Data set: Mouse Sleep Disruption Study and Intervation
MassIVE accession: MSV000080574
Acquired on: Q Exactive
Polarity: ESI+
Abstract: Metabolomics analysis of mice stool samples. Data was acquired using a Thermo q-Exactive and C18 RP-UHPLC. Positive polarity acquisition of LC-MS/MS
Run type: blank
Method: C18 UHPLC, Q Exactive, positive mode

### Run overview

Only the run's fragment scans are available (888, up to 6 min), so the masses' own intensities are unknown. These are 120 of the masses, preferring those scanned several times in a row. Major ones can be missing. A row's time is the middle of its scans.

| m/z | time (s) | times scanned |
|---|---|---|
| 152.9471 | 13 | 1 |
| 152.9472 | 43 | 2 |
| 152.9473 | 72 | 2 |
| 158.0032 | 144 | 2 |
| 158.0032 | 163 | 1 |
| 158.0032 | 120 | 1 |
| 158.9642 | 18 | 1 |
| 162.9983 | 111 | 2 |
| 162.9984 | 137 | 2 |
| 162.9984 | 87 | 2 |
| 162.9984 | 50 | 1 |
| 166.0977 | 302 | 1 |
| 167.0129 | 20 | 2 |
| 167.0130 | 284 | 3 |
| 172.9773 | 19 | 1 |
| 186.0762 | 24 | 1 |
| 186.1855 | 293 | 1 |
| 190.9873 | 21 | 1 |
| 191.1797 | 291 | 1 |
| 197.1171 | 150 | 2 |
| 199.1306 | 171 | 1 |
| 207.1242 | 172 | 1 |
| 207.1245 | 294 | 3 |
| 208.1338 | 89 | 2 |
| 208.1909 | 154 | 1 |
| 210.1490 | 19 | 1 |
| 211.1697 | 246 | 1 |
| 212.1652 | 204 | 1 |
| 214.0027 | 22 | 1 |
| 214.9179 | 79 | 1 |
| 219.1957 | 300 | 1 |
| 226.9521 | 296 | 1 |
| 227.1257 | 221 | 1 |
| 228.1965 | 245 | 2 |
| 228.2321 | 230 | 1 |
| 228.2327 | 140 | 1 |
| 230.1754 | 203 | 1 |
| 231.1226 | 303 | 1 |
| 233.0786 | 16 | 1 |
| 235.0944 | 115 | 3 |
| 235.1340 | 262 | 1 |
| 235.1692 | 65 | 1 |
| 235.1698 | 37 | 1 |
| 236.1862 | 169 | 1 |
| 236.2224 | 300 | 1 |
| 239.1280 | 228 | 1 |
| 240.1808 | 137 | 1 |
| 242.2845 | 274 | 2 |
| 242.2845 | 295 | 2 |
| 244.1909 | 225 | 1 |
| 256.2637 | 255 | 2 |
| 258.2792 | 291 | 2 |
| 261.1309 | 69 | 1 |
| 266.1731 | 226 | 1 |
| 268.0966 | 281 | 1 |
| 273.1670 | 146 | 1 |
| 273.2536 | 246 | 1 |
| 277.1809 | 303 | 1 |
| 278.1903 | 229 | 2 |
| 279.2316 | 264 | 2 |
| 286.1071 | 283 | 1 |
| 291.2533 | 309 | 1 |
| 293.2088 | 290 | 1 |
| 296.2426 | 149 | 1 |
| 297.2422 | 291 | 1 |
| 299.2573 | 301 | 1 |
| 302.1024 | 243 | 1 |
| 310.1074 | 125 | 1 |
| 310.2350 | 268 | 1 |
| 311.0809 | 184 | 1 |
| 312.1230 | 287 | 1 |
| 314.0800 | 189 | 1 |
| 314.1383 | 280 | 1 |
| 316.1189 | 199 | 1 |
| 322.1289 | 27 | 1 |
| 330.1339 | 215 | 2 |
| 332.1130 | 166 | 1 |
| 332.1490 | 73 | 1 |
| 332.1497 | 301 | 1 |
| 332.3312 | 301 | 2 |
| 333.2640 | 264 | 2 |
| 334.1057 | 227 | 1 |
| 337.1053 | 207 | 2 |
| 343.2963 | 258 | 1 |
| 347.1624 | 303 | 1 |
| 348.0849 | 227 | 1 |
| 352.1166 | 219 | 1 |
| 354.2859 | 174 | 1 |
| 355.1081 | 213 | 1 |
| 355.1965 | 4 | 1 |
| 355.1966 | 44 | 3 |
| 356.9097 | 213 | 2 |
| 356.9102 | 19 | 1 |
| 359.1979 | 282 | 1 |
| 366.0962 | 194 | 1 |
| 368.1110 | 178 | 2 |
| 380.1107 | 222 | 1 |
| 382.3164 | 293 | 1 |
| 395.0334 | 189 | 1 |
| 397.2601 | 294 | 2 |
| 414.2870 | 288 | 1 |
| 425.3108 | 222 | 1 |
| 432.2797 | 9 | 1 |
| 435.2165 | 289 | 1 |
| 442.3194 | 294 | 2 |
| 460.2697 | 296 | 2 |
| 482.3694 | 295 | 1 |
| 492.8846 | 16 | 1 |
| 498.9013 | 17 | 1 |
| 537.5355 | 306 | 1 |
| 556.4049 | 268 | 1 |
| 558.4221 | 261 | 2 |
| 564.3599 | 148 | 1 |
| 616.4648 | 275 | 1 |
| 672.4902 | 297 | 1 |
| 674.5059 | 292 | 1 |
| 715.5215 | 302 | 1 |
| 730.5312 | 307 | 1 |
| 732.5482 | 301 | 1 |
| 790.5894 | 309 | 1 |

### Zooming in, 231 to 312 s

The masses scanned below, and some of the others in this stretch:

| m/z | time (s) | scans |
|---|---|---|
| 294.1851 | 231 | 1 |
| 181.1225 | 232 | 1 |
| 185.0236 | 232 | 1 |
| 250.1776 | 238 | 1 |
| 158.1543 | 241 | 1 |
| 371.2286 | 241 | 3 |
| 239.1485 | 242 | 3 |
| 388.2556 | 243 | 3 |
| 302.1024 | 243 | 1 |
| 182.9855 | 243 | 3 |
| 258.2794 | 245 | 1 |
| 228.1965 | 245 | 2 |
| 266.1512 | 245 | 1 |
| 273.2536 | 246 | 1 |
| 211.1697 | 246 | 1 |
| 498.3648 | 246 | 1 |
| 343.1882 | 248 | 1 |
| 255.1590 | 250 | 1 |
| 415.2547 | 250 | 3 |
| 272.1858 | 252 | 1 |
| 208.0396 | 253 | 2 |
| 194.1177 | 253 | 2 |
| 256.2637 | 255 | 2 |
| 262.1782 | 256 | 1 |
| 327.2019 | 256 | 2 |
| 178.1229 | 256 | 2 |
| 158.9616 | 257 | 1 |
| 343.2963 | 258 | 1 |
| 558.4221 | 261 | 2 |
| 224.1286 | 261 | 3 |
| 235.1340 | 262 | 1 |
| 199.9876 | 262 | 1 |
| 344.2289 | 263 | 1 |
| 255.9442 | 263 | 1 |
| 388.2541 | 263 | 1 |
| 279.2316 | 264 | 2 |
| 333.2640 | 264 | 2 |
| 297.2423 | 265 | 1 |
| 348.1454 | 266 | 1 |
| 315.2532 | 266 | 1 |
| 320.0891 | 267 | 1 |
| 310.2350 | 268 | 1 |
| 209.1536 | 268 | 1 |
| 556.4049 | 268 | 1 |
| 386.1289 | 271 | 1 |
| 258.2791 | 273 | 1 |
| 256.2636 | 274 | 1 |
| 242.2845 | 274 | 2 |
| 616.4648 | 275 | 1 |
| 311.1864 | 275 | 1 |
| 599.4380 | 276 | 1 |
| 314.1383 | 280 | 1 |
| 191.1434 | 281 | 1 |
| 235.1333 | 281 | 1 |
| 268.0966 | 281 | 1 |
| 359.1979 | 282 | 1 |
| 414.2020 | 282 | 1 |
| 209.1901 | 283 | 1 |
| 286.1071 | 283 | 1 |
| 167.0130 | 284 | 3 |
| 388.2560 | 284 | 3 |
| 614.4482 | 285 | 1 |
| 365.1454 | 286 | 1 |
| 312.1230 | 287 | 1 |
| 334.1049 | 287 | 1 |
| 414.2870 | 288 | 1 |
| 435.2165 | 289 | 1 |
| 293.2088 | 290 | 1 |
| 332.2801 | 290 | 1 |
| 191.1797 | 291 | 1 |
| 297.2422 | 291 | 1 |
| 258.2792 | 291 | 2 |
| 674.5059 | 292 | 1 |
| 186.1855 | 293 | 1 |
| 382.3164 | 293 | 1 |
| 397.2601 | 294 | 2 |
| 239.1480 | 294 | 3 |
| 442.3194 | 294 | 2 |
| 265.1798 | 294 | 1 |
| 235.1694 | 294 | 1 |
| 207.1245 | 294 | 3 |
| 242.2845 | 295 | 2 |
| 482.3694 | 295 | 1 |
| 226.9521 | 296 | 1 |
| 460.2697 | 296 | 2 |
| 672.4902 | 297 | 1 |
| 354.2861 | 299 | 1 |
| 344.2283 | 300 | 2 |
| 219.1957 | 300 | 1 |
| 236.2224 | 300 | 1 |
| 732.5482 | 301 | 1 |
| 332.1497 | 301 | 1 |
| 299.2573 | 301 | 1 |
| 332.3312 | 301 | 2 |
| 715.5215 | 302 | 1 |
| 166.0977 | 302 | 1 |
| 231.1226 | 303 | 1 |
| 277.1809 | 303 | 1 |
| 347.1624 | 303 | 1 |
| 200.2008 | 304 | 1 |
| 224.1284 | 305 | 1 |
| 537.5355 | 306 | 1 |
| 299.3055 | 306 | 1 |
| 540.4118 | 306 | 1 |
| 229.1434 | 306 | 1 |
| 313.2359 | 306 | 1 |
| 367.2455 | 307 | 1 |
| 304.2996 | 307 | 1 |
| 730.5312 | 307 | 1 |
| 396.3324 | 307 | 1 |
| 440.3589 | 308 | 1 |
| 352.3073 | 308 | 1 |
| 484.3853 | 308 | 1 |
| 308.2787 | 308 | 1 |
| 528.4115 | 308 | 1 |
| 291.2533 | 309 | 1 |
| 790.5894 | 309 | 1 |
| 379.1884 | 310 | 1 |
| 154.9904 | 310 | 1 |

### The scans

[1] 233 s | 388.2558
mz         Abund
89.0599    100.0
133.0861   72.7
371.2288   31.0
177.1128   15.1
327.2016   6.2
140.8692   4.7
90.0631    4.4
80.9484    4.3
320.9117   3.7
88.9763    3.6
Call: Best structure, with high confidence: Octaethylene glycol, OCCOCCOCCOCCOCCOCCOCCOCCO (C16H34O9, [M+NH4]+). Likely class: Organooxygen compounds.
Assigned peaks: 371.2288 = C16H35O9+ (NH3 lost); 327.2016 = C14H31O8+ (C2H7NO lost); 177.1128 = C8H17O4+; 133.0861 = C6H13O3+; 89.0599 = C4H9O2+
Ranked candidates for C16H34O9 [M+NH4]+: Octaethylene glycol, OCCOCCOCCOCCOCCOCCOCCOCCO, p=0.90; other, p=0.10

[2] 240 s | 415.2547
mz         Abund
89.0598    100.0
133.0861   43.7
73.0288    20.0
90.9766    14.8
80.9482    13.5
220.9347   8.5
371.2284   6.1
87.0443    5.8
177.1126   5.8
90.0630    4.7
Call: Nonaethylene glycol, OCCOCCOCCOCCOCCOCCOCCOCCOCCO or a close isomer (C18H38O10, [M+H]+). Likely class: Organooxygen compounds.
Assigned peaks: 371.2284 = C16H35O9+ (C2H4O lost); 177.1126 = C8H17O4+; 133.0861 = C6H13O3+; 89.0598 = C4H9O2+; 87.0443 = C4H7O2+; 73.0288 = C3H5O2+
Ranked candidates for C18H38O10 [M+H]+: Nonaethylene glycol, OCCOCCOCCOCCOCCOCCOCCOCCOCCO, p=0.46; other, p=0.54

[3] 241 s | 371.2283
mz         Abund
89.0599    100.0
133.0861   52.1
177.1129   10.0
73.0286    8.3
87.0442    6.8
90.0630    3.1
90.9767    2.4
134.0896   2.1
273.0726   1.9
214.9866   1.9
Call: Best structure, with high confidence: Octaethylene glycol, OCCOCCOCCOCCOCCOCCOCCOCCO (C16H34O9, [M+H]+). Likely class: Organooxygen compounds.
Assigned peaks: 177.1129 = C8H17O4+; 133.0861 = C6H13O3+; 89.0599 = C4H9O2+; 87.0442 = C4H7O2+; 73.0286 = C3H5O2+
Ranked candidates for C16H34O9 [M+H]+: Octaethylene glycol, OCCOCCOCCOCCOCCOCCOCCOCCO, p=0.91; other, p=0.09

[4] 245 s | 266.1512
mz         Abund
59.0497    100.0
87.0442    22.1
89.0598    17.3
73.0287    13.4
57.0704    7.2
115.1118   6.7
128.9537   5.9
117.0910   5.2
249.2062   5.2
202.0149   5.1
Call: Best ion formula, uncertain: C13H25KNO2+. This ion alone may not settle the call.
Assigned peaks: 117.0910 = C6H13O2+; 115.1118 = C7H15O+; 87.0442 = C4H7O2+; 73.0287 = C3H5O2+; 59.0497 = C3H7O+; 57.0704 = C4H9+

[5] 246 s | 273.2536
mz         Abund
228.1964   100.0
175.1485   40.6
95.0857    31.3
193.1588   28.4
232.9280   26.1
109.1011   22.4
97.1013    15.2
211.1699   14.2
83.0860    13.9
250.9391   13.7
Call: Formula candidates: C15H33N2O2+ 0.16. Neutral losses: C2H7N to 228.1964. Fragments with one fitting formula: 109.1011 C8H13+, 97.1013 C7H13+, 95.0857 C7H11+, 83.0860 C6H11+.

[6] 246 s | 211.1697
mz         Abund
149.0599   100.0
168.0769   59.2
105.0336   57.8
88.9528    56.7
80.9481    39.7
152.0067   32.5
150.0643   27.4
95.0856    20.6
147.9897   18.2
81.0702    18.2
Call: Best ion formula, uncertain: C13H23O2+. Much of the strong signal is not assigned to this ion.

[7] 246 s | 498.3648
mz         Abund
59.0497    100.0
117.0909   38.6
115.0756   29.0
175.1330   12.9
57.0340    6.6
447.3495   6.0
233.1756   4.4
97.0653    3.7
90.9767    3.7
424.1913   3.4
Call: Likely formula C24H48O9 ([M+NH4]+, ion C24H52NO9+). Likely class: Organooxygen compounds.
Assigned peaks: 233.1756 = C12H25O4+; 175.1330 = C9H19O3+; 117.0909 = C6H13O2+; 115.0756 = C6H11O2+; 59.0497 = C3H7O+; 57.0340 = C3H5O+

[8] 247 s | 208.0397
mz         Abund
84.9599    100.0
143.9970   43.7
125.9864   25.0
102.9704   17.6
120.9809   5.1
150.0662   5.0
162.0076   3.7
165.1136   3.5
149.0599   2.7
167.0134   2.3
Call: Likely calcium adduct ion: CaC7H10N3O2+.

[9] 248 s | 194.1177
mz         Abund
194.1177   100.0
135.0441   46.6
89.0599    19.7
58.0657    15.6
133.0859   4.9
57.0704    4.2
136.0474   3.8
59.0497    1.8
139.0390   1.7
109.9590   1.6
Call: Ion formula C11H16NO2+; adduct and structure open.
Assigned peaks: 194.1177 = C11H16NO2+ (precursor); 135.0441 = C8H7O2+ (C3H9N lost); 58.0657 = C3H8N+; 57.0704 = C4H9+
Ranked candidates for C11H16NO2 [M]+: (4-carboxyphenyl)methyl-trimethylazanium, C[N+](C)(C)Cc1ccc(C(=O)O)cc1, p=0.15; other, p=0.85

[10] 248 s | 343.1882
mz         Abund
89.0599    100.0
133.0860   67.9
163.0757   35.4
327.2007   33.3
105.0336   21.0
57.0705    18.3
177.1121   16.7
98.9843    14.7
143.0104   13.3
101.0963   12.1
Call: Best ion formula, uncertain: C19H28NaO4+. This ion alone may not settle the call.
Assigned peaks: 163.0757 = C10H11O2+; 143.0104 = C7H4NaO2+; 105.0336 = C7H5O+; 101.0963 = C6H13O+; 57.0705 = C4H9+

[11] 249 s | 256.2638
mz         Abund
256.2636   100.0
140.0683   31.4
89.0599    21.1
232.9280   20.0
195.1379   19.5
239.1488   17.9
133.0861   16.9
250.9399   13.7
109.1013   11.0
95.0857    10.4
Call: Best ion formula, uncertain: C16H34NO+. A better scan would help confirm this. Much of the strong signal is not assigned to this ion.

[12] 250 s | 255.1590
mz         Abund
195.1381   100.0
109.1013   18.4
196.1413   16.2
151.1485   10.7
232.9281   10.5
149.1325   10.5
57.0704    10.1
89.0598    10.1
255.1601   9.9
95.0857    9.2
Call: Likely formula C14H22O4 ([M+H]+, ion C14H23O4+).
Assigned peaks: 255.1601 = C14H23O4+ (precursor); 195.1381 = C12H19O2+ (C2H4O2 lost); 151.1485 = C11H19+; 149.1325 = C11H17+; 109.1013 = C8H13+; 95.0857 = C7H11+; 57.0704 = C4H9+

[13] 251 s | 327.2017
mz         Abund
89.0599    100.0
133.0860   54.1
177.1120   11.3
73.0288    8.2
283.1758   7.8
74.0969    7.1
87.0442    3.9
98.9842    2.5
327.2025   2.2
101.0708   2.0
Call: Best structure, with high confidence: heptaethylene glycol, OCCOCCOCCOCCOCCOCCOCCO (C14H30O8, [M+H]+). Likely class: Organooxygen compounds.
Assigned peaks: 327.2025 = C14H31O8+ (precursor); 283.1758 = C12H27O7+ (C2H4O lost); 177.1120 = C8H17O4+; 133.0860 = C6H13O3+; 89.0599 = C4H9O2+; 73.0288 = C3H5O2+
Ranked candidates for C14H30O8 [M+H]+: heptaethylene glycol, OCCOCCOCCOCCOCCOCCOCCO, p=0.99; other, p=0.01

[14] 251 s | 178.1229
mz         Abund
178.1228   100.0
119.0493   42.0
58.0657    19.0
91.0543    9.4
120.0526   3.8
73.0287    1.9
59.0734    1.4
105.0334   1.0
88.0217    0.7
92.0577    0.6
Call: Ion formula C11H16NO+; adduct and structure open. Likely class: Benzene and substituted derivatives.
Assigned peaks: 178.1228 = C11H16NO+ (precursor); 119.0493 = C8H7O+ (C3H9N lost); 91.0543 = C7H7+ (C4H9NO lost); 58.0657 = C3H8N+
Ranked candidates for C11H16NO [M]+: (3-formylphenyl)methyl-trimethylazanium, C[N+](C)(C)Cc1cccc(C=O)c1, p=0.34; (2-formylphenyl)methyl-trimethylazanium, C[N+](C)(C)Cc1ccccc1C=O, p=0.27; trimethyl(phenacyl)azanium, C[N+](C)(C)CC(=O)c1ccccc1, p=0.16; (4-formylphenyl)methyl-trimethylazanium, C[N+](C)(C)Cc1ccc(C=O)cc1, p=0.04; other, p=0.19

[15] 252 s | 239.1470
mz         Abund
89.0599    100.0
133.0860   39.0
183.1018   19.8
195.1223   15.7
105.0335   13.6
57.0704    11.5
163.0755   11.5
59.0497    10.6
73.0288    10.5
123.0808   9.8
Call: Fragments with one fitting formula: 123.0808 C8H11O+, 59.0497 C3H7O+, 57.0704 C4H9+.

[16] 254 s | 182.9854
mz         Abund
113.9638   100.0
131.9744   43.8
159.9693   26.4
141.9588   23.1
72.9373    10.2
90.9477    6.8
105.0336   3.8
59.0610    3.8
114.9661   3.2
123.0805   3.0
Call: Reads as inorganic or metal-containing ion.

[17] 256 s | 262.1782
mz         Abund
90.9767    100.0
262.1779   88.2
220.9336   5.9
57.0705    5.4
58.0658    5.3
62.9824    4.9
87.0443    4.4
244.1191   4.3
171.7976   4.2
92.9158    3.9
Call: Reads as inorganic or metal-containing ion.

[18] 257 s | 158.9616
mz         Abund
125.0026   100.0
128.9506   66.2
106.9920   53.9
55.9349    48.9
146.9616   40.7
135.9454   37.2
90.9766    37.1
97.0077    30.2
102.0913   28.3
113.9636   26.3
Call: Reads as salt cluster ion.

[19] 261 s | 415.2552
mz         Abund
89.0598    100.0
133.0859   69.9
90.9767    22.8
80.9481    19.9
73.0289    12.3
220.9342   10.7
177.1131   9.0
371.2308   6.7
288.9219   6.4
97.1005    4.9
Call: Likely Nonaethylene glycol, OCCOCCOCCOCCOCCOCCOCCOCCOCCO (C18H38O10, [M+H]+). Likely class: Organooxygen compounds.
Assigned peaks: 177.1131 = C8H17O4+; 133.0859 = C6H13O3+; 97.1005 = C7H13+; 89.0598 = C4H9O2+; 73.0289 = C3H5O2+
Ranked candidates for C18H38O10 [M+H]+: Nonaethylene glycol, OCCOCCOCCOCCOCCOCCOCCOCCOCCO, p=0.88; other, p=0.12

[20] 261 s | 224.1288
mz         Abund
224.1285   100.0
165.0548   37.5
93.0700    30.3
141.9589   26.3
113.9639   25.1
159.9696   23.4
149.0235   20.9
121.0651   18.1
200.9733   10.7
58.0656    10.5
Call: Best ion formula, uncertain: C12H18NO3+.

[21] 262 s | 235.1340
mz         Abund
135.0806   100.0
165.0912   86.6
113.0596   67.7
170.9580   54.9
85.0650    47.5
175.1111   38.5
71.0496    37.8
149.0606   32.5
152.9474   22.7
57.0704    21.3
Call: Likely formula C14H18O3 ([M+H]+, ion C14H19O3+).
Assigned peaks: 175.1111 = C12H15O+ (C2H4O2 lost); 165.0912 = C10H13O2+ (C4H6O lost); 149.0606 = C9H9O2+ (C5H10O lost); 135.0806 = C9H11O+; 113.0596 = C6H9O2+; 85.0650 = C5H9O+; 71.0496 = C4H7O+; 57.0704 = C4H9+

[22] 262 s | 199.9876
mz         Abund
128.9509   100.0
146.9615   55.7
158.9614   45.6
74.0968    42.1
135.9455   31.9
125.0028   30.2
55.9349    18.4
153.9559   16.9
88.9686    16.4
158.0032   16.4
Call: Reads as inorganic or metal-containing ion.

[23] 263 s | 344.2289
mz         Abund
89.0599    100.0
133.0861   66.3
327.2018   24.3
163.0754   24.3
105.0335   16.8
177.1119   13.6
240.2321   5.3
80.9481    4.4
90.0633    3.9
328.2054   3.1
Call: Likely heptaethylene glycol, OCCOCCOCCOCCOCCOCCOCCO (C14H30O8, [M+NH4]+). Likely class: Organooxygen compounds.
Assigned peaks: 327.2018 = C14H31O8+ (NH3 lost); 177.1119 = C8H17O4+; 163.0754 = C10H11O2+; 133.0861 = C6H13O3+; 105.0335 = C7H5O+; 89.0599 = C4H9O2+
Ranked candidates for C14H30O8 [M+NH4]+: heptaethylene glycol, OCCOCCOCCOCCOCCOCCOCCO, p=0.87; other, p=0.13

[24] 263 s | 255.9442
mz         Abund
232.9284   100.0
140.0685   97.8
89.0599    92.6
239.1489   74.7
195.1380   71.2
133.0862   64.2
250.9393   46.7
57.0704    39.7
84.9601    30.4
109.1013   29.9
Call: Reads as inorganic or metal-containing ion. A better scan would help confirm this.

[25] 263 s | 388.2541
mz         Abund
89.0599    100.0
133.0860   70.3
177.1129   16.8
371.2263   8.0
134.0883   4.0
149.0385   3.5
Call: Likely Octaethylene glycol, OCCOCCOCCOCCOCCOCCOCCOCCO (C16H34O9, [M+NH4]+). Likely class: Organooxygen compounds.
Assigned peaks: 371.2263 = C16H35O9+ (NH3 lost); 177.1129 = C8H17O4+; 133.0860 = C6H13O3+; 89.0599 = C4H9O2+
Ranked candidates for C16H34O9 [M+NH4]+: Octaethylene glycol, OCCOCCOCCOCCOCCOCCOCCOCCO, p=0.89; other, p=0.11

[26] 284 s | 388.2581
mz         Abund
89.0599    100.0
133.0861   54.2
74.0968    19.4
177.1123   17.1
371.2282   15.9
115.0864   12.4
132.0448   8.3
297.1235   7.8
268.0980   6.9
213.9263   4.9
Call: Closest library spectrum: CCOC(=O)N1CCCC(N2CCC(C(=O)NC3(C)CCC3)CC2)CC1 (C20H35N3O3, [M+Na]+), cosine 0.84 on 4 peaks; too weak to name it. Fragments with one fitting formula: 115.0864 C5H11N2O+, 89.0599 C4H9O2+, 74.0968 C4H12N+. Possible markers: 89.0599 (polyethylene glycol unit).

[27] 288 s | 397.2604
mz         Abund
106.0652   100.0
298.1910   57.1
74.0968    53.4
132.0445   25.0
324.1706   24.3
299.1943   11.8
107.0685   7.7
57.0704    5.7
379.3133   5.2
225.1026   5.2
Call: Tentatively CCCCNC(=O)Nc1ccc(Cc2ccc(NC(=O)NCCCC)cc2)cc1 (C23H32N4O2, [M+H]+). Likely class: Benzene and substituted derivatives.
Assigned peaks: 324.1706 = C19H22N3O2+ (C4H11N lost); 298.1910 = C18H24N3O+ (C5H9NO lost); 225.1026 = C14H13N2O+; 132.0445 = C8H6NO+; 106.0652 = C7H8N+; 74.0968 = C4H12N+; 57.0704 = C4H9+
Ranked candidates for C23H32N4O2 [M+H]+: CCCCNC(=O)Nc1ccc(Cc2ccc(NC(=O)NCCCC)cc2)cc1, p=0.52; CC(C)CNC(=O)Nc1ccc(Cc2ccc(NC(=O)NCC(C)C)cc2)cc1, p=0.13; other, p=0.35

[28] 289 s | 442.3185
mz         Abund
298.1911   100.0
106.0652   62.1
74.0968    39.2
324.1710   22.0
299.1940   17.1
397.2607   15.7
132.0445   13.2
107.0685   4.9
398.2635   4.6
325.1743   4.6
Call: Neutral losses: C2H7N to 397.2607. Fragments with one fitting formula: 106.0652 C7H8N+, 74.0968 C4H12N+.

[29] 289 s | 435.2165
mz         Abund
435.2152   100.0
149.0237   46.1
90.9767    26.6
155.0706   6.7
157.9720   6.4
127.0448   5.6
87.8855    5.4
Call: Appears at about the same time as scan 27, and the two masses fit one molecule, C23H32N4O2, as [M+H]+ there and [M+K]+ here. That would make the ion C23H32KN4O2+.

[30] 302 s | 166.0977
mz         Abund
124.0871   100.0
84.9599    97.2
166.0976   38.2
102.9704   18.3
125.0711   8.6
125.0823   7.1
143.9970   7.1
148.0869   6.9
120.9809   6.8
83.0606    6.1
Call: Best ion formula, uncertain: C8H12N3O+.

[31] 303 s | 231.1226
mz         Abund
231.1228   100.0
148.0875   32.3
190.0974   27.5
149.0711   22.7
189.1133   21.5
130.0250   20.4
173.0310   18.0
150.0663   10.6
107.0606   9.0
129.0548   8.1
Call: Best ion formula, uncertain: C12H15N4O+. The call may need more than this one scan.
Assigned peaks: 231.1228 = C12H15N4O+ (precursor); 190.0974 = C10H12N3O+ (C2H3N lost); 189.1133 = C10H13N4+ (C2H2O lost); 150.0663 = C7H8N3O+ (C5H7N lost); 149.0711 = C8H9N2O+ (C4H6N2 lost); 148.0875 = C8H10N3+ (C4H5NO lost); 107.0606 = C6H7N2+

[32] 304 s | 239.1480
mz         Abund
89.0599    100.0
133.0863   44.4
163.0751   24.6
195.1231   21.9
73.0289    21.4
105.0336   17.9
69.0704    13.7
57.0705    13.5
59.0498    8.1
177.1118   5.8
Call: Likely pentaethylene glycol, OCCOCCOCCOCCOCCO (C10H22O6, [M+H]+). Likely class: Organooxygen compounds.
Assigned peaks: 195.1231 = C8H19O5+ (C2H4O lost); 177.1118 = C8H17O4+ (C2H6O2 lost); 133.0863 = C6H13O3+; 105.0336 = C7H5O+; 89.0599 = C4H9O2+; 73.0289 = C3H5O2+; 69.0704 = C5H9+; 59.0498 = C3H7O+; 57.0705 = C4H9+
Ranked candidates for C10H22O6 [M+H]+: pentaethylene glycol, OCCOCCOCCOCCOCCO, p=0.83; other, p=0.17

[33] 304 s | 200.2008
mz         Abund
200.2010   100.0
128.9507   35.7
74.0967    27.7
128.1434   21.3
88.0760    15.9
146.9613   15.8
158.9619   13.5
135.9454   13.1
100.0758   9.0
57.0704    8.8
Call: Likely formula C12H25NO ([M+H]+, ion C12H26NO+).

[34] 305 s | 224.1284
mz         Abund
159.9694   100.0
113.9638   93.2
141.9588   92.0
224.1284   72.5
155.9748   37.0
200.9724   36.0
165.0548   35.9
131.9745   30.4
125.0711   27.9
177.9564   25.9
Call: Best ion formula, uncertain: C12H18NO3+. A better scan would help confirm this. Much of the strong signal is not assigned to this ion.

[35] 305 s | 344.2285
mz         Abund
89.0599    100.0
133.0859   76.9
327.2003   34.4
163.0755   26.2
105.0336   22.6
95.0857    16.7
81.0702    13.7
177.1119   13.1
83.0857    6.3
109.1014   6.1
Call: Likely heptaethylene glycol, OCCOCCOCCOCCOCCOCCOCCO (C14H30O8, [M+NH4]+). Likely class: Organooxygen compounds.
Assigned peaks: 327.2003 = C14H31O8+ (NH3 lost); 177.1119 = C8H17O4+; 163.0755 = C10H11O2+; 133.0859 = C6H13O3+; 109.1014 = C8H13+; 105.0336 = C7H5O+; 95.0857 = C7H11+; 89.0599 = C4H9O2+; 83.0857 = C6H11+; 81.0702 = C6H9+
Ranked candidates for C14H30O8 [M+NH4]+: heptaethylene glycol, OCCOCCOCCOCCOCCOCCOCCO, p=0.84; other, p=0.16

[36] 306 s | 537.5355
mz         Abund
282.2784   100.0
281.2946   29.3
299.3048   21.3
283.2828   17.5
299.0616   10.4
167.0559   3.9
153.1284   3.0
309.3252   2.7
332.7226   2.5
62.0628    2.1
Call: [M+H]+ of C34H68N2O2; a weak lead is N-[2-(hexadecanoylamino)ethyl]hexadecanamide, CCCCCCCCCCCCCCCC(=O)NCCNC(=O)CCCCCCCCCCCCCCC or something close to it. Likely class: Fatty Acyls.
Assigned peaks: 299.3048 = C18H39N2O+; 282.2784 = C18H36NO+; 281.2946 = C18H37N2+
Ranked candidates for C34H68N2O2 [M+H]+: N-[2-(hexadecanoylamino)ethyl]hexadecanamide, CCCCCCCCCCCCCCCC(=O)NCCNC(=O)CCCCCCCCCCCCCCC, p=0.42; 2-hexyl-N-[2-(2-hexyldecanoylamino)ethyl]decanamide, CCCCCCCCC(CCCCCC)C(=O)NCCNC(=O)C(CCCCCC)CCCCCCCC, p=0.04; other, p=0.54

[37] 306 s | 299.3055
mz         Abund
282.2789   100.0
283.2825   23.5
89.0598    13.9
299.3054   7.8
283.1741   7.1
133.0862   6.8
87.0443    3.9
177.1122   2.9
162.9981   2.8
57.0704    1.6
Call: Likely formula C18H38N2O ([M+H]+, ion C18H39N2O+).
Assigned peaks: 299.3054 = C18H39N2O+ (precursor); 282.2789 = C18H36NO+ (NH3 lost)
Ranked candidates for C18H38N2O [M+H]+: N-(2-aminoethyl)hexadecanamide, CCCCCCCCCCCCCCCC(=O)NCCN, p=0.19; CCCCCCCCCCCCCCC(=O)NCCCN (in silico), p=0.08; other, p=0.73

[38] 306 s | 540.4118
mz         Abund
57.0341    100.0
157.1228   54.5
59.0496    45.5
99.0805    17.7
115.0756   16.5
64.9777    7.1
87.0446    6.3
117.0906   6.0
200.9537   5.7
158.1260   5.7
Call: Likely formula C27H54O9 ([M+NH4]+, ion C27H58NO9+). Likely class: Organooxygen compounds.
Assigned peaks: 157.1228 = C9H17O2+; 117.0906 = C6H13O2+; 115.0756 = C6H11O2+; 99.0805 = C6H11O+; 87.0446 = C4H7O2+; 59.0496 = C3H7O+; 57.0341 = C3H5O+
Ranked candidates for C27H54O9 [M+NH4]+: C=CCOCC(C)OCC(C)OCC(C)OCC(C)OCC(C)OCC(C)OCC(C)OCC(C)O (in silico), p=0.19; C=CCOC(C)COC(C)COC(C)COC(C)COC(C)COC(C)COC(C)COC(C)CO (in silico), p=0.03; other, p=0.78

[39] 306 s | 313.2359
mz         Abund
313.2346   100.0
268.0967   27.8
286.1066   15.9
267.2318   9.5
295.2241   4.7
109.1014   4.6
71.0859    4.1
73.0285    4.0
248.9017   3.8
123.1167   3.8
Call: Neutral losses: CH2O2 to 267.2318. Fragments with one fitting formula: 123.1167 C9H15+, 109.1014 C8H13+, 73.0285 C3H5O2+, 71.0859 C5H11+.

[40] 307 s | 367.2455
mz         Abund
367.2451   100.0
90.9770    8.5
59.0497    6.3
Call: Best ion formula, uncertain: C19H36NaO5+. This ion alone may not settle the call.

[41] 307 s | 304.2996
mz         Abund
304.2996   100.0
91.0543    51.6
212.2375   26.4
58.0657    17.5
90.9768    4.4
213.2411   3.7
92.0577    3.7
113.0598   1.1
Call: [M]+ of C21H38N; probably Benzododecinium, CCCCCCCCCCCC[N+](C)(C)Cc1ccccc1 or a near isomer. Likely class: Benzene and substituted derivatives.
Assigned peaks: 304.2996 = C21H38N+ (precursor); 212.2375 = C14H30N+ (C7H8 lost); 91.0543 = C7H7+; 58.0657 = C3H8N+

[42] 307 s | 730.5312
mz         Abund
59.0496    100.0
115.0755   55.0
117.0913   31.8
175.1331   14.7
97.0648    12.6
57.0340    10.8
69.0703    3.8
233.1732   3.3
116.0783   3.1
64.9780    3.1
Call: Best ion formula, uncertain: C36H76NO13+.
Assigned peaks: 175.1331 = C9H19O3+; 117.0913 = C6H13O2+; 115.0755 = C6H11O2+; 97.0648 = C6H9O+; 59.0496 = C3H7O+; 57.0340 = C3H5O+
Ranked candidates for C36H72O13 [M+NH4]+: CC(O)COC(C)COC(C)COC(C)COC(C)COC(C)COC(C)COC(C)COC(C)COC(C)COC(C)COCC1CO1 (in silico), p=0.12; other, p=0.88

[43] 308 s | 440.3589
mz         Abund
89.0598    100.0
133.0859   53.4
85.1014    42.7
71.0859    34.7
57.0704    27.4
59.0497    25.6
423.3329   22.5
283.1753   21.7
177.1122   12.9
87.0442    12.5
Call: [M+NH4]+ of C22H46O7; a weak lead is CCCCCCCCCCOCCOCCOCCOCCOCCOCCO or something close to it. Likely class: Organooxygen compounds.
Assigned peaks: 423.3329 = C22H47O7+ (NH3 lost); 283.1753 = C12H27O7+; 177.1122 = C8H17O4+; 133.0859 = C6H13O3+; 89.0598 = C4H9O2+; 87.0442 = C4H7O2+; 85.1014 = C6H13+; 71.0859 = C5H11+; 59.0497 = C3H7O+; 57.0704 = C4H9+

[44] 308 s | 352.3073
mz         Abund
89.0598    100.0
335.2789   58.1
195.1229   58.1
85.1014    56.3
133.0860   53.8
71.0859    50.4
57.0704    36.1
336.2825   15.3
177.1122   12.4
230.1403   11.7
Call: [M+NH4]+ of C18H38O5; a weak lead is 2-[2-[2-(2-decoxyethoxy)ethoxy]ethoxy]ethanol, CCCCCCCCCCOCCOCCOCCOCCO or something close to it. Likely class: Organooxygen compounds.
Assigned peaks: 335.2789 = C18H39O5+ (NH3 lost); 195.1229 = C8H19O5+; 85.1014 = C6H13+; 71.0859 = C5H11+; 57.0704 = C4H9+

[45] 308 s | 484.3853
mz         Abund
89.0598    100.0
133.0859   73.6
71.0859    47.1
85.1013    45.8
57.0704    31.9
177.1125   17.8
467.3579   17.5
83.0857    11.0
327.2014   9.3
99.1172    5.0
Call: [M+NH4]+ of C24H50O8; a weak lead is CCCCCCCCCCOCCOCCOCCOCCOCCOCCOCCO or something close to it. Likely class: Organooxygen compounds.
Assigned peaks: 467.3579 = C24H51O8+ (NH3 lost); 327.2014 = C14H31O8+; 177.1125 = C8H17O4+; 133.0859 = C6H13O3+; 99.1172 = C7H15+; 89.0598 = C4H9O2+; 85.1013 = C6H13+; 83.0857 = C6H11+; 71.0859 = C5H11+; 57.0704 = C4H9+
Ranked candidates for C24H50O8 [M+NH4]+: CCCCCCCCCCOCCOCCOCCOCCOCCOCCOCCO, p=0.42; other, p=0.58

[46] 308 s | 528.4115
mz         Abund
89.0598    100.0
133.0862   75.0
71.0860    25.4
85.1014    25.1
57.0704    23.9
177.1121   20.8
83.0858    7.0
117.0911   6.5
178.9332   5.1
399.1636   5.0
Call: [M+NH4]+ of C26H54O9; a weak lead is CCCCCCCCCCOCCOCCOCCOCCOCCOCCOCCOCCO or something close to it. Likely class: Organooxygen compounds.
Assigned peaks: 177.1121 = C8H17O4+; 133.0862 = C6H13O3+; 117.0911 = C6H13O2+; 89.0598 = C4H9O2+; 85.1014 = C6H13+; 83.0858 = C6H11+; 71.0860 = C5H11+; 57.0704 = C4H9+
Ranked candidates for C26H54O9 [M+NH4]+: CCCCCCCCCCOCCOCCOCCOCCOCCOCCOCCOCCO, p=0.47; other, p=0.53

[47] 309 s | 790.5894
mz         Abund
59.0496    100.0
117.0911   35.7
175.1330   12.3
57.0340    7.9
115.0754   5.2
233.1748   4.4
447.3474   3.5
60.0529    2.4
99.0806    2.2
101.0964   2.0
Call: Likely CC(O)COC(C)COC(C)COC(C)COC(C)COC(C)COC(C)COC(C)COC(C)COC(C)COC(C)COC(C)COC(C)CO (C39H80O14, [M+NH4]+). Likely class: Organooxygen compounds.
Assigned peaks: 233.1748 = C12H25O4+; 175.1330 = C9H19O3+; 117.0911 = C6H13O2+; 115.0754 = C6H11O2+; 59.0496 = C3H7O+; 57.0340 = C3H5O+
Ranked candidates for C39H80O14 [M+NH4]+: CC(O)COC(C)COC(C)COC(C)COC(C)COC(C)COC(C)COC(C)COC(C)COC(C)COC(C)COC(C)COC(C)CO, p=0.77; other, p=0.23

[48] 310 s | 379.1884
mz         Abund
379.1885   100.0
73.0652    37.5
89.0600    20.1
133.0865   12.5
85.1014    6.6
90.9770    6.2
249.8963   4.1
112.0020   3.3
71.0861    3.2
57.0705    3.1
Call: Fragments with one fitting formula: 133.0865 C6H13O3+, 89.0600 C4H9O2+, 85.1014 C6H13+, 73.0652 C4H9O+, 71.0861 C5H11+, 57.0705 C4H9+. Possible markers: 133.0865 (polyethylene glycol unit), 89.0600 (polyethylene glycol unit).

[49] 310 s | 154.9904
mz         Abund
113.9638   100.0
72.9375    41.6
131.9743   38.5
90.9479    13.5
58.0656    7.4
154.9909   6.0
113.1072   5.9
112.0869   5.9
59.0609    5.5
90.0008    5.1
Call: Reads as inorganic or metal-containing ion.

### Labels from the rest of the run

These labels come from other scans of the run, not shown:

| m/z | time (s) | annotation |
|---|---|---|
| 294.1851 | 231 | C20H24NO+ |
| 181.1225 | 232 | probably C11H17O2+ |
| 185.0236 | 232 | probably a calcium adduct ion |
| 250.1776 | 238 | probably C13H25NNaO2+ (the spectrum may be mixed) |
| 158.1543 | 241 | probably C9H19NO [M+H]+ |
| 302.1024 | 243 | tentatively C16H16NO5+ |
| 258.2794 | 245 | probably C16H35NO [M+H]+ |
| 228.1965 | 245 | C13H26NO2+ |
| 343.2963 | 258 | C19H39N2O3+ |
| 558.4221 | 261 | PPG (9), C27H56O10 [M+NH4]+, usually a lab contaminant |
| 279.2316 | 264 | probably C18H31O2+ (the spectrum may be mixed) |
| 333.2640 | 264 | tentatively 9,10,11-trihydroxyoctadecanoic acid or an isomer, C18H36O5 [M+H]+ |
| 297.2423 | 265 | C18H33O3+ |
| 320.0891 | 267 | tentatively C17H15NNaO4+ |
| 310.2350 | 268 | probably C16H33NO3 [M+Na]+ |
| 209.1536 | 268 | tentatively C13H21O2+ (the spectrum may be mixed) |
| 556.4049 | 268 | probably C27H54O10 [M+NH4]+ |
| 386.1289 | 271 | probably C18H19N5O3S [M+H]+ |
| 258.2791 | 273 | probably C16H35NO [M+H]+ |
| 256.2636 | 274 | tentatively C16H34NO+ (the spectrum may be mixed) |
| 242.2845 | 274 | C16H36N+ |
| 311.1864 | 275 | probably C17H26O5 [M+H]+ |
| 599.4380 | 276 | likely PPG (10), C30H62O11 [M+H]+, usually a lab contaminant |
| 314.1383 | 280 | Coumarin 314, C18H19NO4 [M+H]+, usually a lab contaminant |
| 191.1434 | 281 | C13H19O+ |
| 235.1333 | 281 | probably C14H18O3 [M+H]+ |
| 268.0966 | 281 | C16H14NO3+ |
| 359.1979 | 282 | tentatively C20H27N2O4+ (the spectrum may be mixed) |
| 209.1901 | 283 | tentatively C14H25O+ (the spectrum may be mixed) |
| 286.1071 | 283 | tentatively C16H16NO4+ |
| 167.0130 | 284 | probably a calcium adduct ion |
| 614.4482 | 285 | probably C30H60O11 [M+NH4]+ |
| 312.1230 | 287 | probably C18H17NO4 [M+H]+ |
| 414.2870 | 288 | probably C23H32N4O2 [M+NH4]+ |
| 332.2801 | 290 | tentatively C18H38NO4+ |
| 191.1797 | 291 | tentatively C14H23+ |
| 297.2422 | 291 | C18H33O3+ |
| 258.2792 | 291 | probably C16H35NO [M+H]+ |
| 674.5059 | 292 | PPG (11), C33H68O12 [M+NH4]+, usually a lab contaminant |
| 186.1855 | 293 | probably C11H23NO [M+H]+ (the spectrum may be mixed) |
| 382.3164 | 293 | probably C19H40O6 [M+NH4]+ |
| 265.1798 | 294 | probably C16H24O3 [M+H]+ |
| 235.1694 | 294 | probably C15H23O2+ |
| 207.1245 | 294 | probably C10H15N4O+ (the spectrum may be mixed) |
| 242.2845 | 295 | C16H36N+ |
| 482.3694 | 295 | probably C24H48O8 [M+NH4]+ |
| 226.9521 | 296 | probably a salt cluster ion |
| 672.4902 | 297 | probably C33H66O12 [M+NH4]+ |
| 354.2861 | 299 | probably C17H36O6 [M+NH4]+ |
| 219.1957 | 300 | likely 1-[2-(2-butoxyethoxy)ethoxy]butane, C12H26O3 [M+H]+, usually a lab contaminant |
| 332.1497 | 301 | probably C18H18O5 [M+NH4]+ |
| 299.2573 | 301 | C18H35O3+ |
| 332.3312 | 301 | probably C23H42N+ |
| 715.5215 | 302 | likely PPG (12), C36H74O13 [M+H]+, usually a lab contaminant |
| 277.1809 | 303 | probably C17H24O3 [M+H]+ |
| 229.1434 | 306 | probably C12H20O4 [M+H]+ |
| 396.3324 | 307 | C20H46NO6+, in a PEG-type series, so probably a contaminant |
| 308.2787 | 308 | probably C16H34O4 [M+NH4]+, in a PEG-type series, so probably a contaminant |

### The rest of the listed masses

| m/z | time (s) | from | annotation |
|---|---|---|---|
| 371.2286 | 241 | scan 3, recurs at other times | Octaethylene glycol, C16H34O9 [M+H]+, usually a lab contaminant (perhaps background, or a peak's tail) |
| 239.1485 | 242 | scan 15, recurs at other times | unknown (perhaps background, or a peak's tail) |
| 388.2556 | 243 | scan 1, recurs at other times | Octaethylene glycol, C16H34O9 [M+NH4]+, usually a lab contaminant (perhaps background, or a peak's tail) |
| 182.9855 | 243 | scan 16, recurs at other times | probably an inorganic or metal-containing ion (perhaps background, or a peak's tail) |
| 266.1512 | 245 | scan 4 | tentatively C13H25KNO2+ |
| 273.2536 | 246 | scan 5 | unknown |
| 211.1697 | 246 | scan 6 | tentatively C13H23O2+ (the spectrum may be mixed) |
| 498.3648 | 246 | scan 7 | probably C24H48O9 [M+NH4]+ |
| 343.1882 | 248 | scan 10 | tentatively C19H28NaO4+ |
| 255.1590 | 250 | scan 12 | probably C14H22O4 [M+H]+ |
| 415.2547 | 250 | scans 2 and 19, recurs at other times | Nonaethylene glycol or an isomer, C18H38O10 [M+H]+, usually a lab contaminant (perhaps background, or a peak's tail) |
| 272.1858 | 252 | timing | probably [M+NH4]+ of the molecule that gives 255.1590 (C14H22O4) |
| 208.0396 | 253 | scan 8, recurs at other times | probably a calcium adduct ion (perhaps background, or a peak's tail) |
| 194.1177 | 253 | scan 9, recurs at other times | C11H16NO2+ (perhaps background, or a peak's tail) |
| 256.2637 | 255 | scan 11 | tentatively C16H34NO+ (the spectrum may be mixed) |
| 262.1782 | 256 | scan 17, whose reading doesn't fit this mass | unknown |
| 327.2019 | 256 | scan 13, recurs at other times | heptaethylene glycol, C14H30O8 [M+H]+, usually a lab contaminant (perhaps background, or a peak's tail) |
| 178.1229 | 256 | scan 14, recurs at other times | C11H16NO+ (perhaps background, or a peak's tail) |
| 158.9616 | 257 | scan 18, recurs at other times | probably a salt cluster ion (perhaps background, or a peak's tail) |
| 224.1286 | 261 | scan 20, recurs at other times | tentatively C12H18NO3+ (perhaps background, or a peak's tail) |
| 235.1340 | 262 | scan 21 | probably C14H18O3 [M+H]+ |
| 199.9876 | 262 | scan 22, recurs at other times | probably an inorganic or metal-containing ion (perhaps background, or a peak's tail) |
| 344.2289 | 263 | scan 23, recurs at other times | likely heptaethylene glycol, C14H30O8 [M+NH4]+, usually a lab contaminant (perhaps background, or a peak's tail) |
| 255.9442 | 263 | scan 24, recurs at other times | probably an inorganic or metal-containing ion (perhaps background, or a peak's tail) |
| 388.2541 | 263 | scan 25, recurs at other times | likely Octaethylene glycol, C16H34O9 [M+NH4]+, usually a lab contaminant (perhaps background, or a peak's tail) |
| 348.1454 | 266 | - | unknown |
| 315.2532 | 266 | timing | probably [M+H-H2O]+ of the molecule that gives 333.2640 (tentatively 9,10,11-trihydroxyoctadecanoic acid or an isomer) |
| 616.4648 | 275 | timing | probably [M+NH4]+ of the molecule that gives 599.4380 (likely PPG (10)), usually a lab contaminant |
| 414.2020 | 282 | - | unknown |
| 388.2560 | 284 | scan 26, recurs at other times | unknown (perhaps background, or a peak's tail) |
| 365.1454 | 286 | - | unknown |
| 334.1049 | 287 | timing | probably [M+Na]+ of the molecule that gives 312.1230 (C18H17NO4) |
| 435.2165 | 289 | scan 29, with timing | probably [M+K]+ of the molecule that gives 397.2601 (tentatively CCCCNC(=O)Nc1ccc(Cc2ccc(NC(=O)NCCCC)cc2)cc1), usually a lab contaminant |
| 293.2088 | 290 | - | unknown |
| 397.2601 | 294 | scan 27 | tentatively CCCCNC(=O)Nc1ccc(Cc2ccc(NC(=O)NCCCC)cc2)cc1, C23H32N4O2 [M+H]+, usually a lab contaminant |
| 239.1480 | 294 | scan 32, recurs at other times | likely pentaethylene glycol, C10H22O6 [M+H]+, usually a lab contaminant (perhaps background, or a peak's tail) |
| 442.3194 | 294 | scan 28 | unknown |
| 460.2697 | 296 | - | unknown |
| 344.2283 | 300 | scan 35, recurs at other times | likely heptaethylene glycol, C14H30O8 [M+NH4]+, usually a lab contaminant (perhaps background, or a peak's tail) |
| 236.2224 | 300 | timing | probably [M+NH4]+ of the molecule that gives 219.1957 (likely 1-[2-(2-butoxyethoxy)ethoxy]butane), usually a lab contaminant |
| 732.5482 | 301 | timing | probably [M+NH4]+ of the molecule that gives 715.5215 (likely PPG (12)), usually a lab contaminant |
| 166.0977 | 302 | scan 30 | tentatively C8H12N3O+ |
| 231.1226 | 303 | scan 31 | tentatively C12H15N4O+ |
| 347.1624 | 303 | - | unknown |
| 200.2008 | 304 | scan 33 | probably C12H25NO [M+H]+ |
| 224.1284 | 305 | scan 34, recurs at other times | tentatively C12H18NO3+ (the spectrum may be mixed) (perhaps background, or a peak's tail) |
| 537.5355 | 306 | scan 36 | tentatively N-[2-(hexadecanoylamino)ethyl]hexadecanamide or an isomer, C34H68N2O2 [M+H]+, usually a lab contaminant |
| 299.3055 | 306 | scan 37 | probably C18H38N2O [M+H]+ |
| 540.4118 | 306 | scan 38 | probably C27H54O9 [M+NH4]+ |
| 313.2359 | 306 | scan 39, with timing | probably [M+Na]+ of the molecule that gives 308.2787 (C16H34O4), in a PEG-type series, so probably a contaminant |
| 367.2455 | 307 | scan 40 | tentatively C19H36NaO5+ |
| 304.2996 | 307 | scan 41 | likely Benzododecinium or an isomer, C21H38N [M]+, usually a lab contaminant |
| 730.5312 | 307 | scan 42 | tentatively C36H76NO13+ |
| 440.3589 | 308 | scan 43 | tentatively CCCCCCCCCCOCCOCCOCCOCCOCCOCCO or an isomer, C22H46O7 [M+NH4]+, usually a lab contaminant |
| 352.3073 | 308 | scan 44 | tentatively 2-[2-[2-(2-decoxyethoxy)ethoxy]ethoxy]ethanol or an isomer, C18H38O5 [M+NH4]+, usually a lab contaminant |
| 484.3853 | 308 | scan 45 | tentatively CCCCCCCCCCOCCOCCOCCOCCOCCOCCOCCO or an isomer, C24H50O8 [M+NH4]+, usually a lab contaminant |
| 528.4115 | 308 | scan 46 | tentatively CCCCCCCCCCOCCOCCOCCOCCOCCOCCOCCOCCO or an isomer, C26H54O9 [M+NH4]+, usually a lab contaminant |
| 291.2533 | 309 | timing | probably [M+H]+ of the molecule that gives 308.2787 (C16H34O4), in a PEG-type series, so probably a contaminant |
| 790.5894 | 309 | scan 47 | likely CC(O)COC(C)COC(C)COC(C)COC(C)COC(C)COC(C)COC(C)COC(C)COC(C)COC(C)COC(C)COC(C)CO, C39H80O14 [M+NH4]+, usually a lab contaminant |
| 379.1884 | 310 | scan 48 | unknown |
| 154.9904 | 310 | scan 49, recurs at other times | probably an inorganic or metal-containing ion (perhaps background, or a peak's tail) |

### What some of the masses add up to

- At 250 s, 2 masses probably come from one molecule, C14H22O4: 255.1590 [M+H]+ and 272.1858 [M+NH4]+.
- At 264 s, 2 masses probably come from one molecule, tentatively 9,10,11-trihydroxyoctadecanoic acid or an isomer (C18H36O5): 333.2640 [M+H]+ and 315.2532 [M+H-H2O]+.
- At 276 s, 2 masses probably come from one molecule, likely PPG (10) (C30H62O11), usually a lab contaminant: 599.4380 [M+H]+ and 616.4648 [M+NH4]+.
- At 287 s, 2 masses probably come from one molecule, C18H17NO4: 312.1230 [M+H]+ and 334.1049 [M+Na]+.
- At 294 s, 2 masses probably come from one molecule, tentatively CCCCNC(=O)Nc1ccc(Cc2ccc(NC(=O)NCCCC)cc2)cc1 (C23H32N4O2), usually a lab contaminant: 397.2601 [M+H]+ and 435.2165 [M+K]+.
- At 300 s, 2 masses probably come from one molecule, likely 1-[2-(2-butoxyethoxy)ethoxy]butane (C12H26O3), usually a lab contaminant: 219.1957 [M+H]+ and 236.2224 [M+NH4]+.
- At 302 s, 2 masses probably come from one molecule, likely PPG (12) (C36H74O13), usually a lab contaminant: 715.5215 [M+H]+ and 732.5482 [M+NH4]+.
- At 308 s, 3 masses probably come from one molecule, C16H34O4, in a PEG-type series, so probably a contaminant: 308.2787 [M+NH4]+, 291.2533 [M+H]+ and 313.2359 [M+Na]+.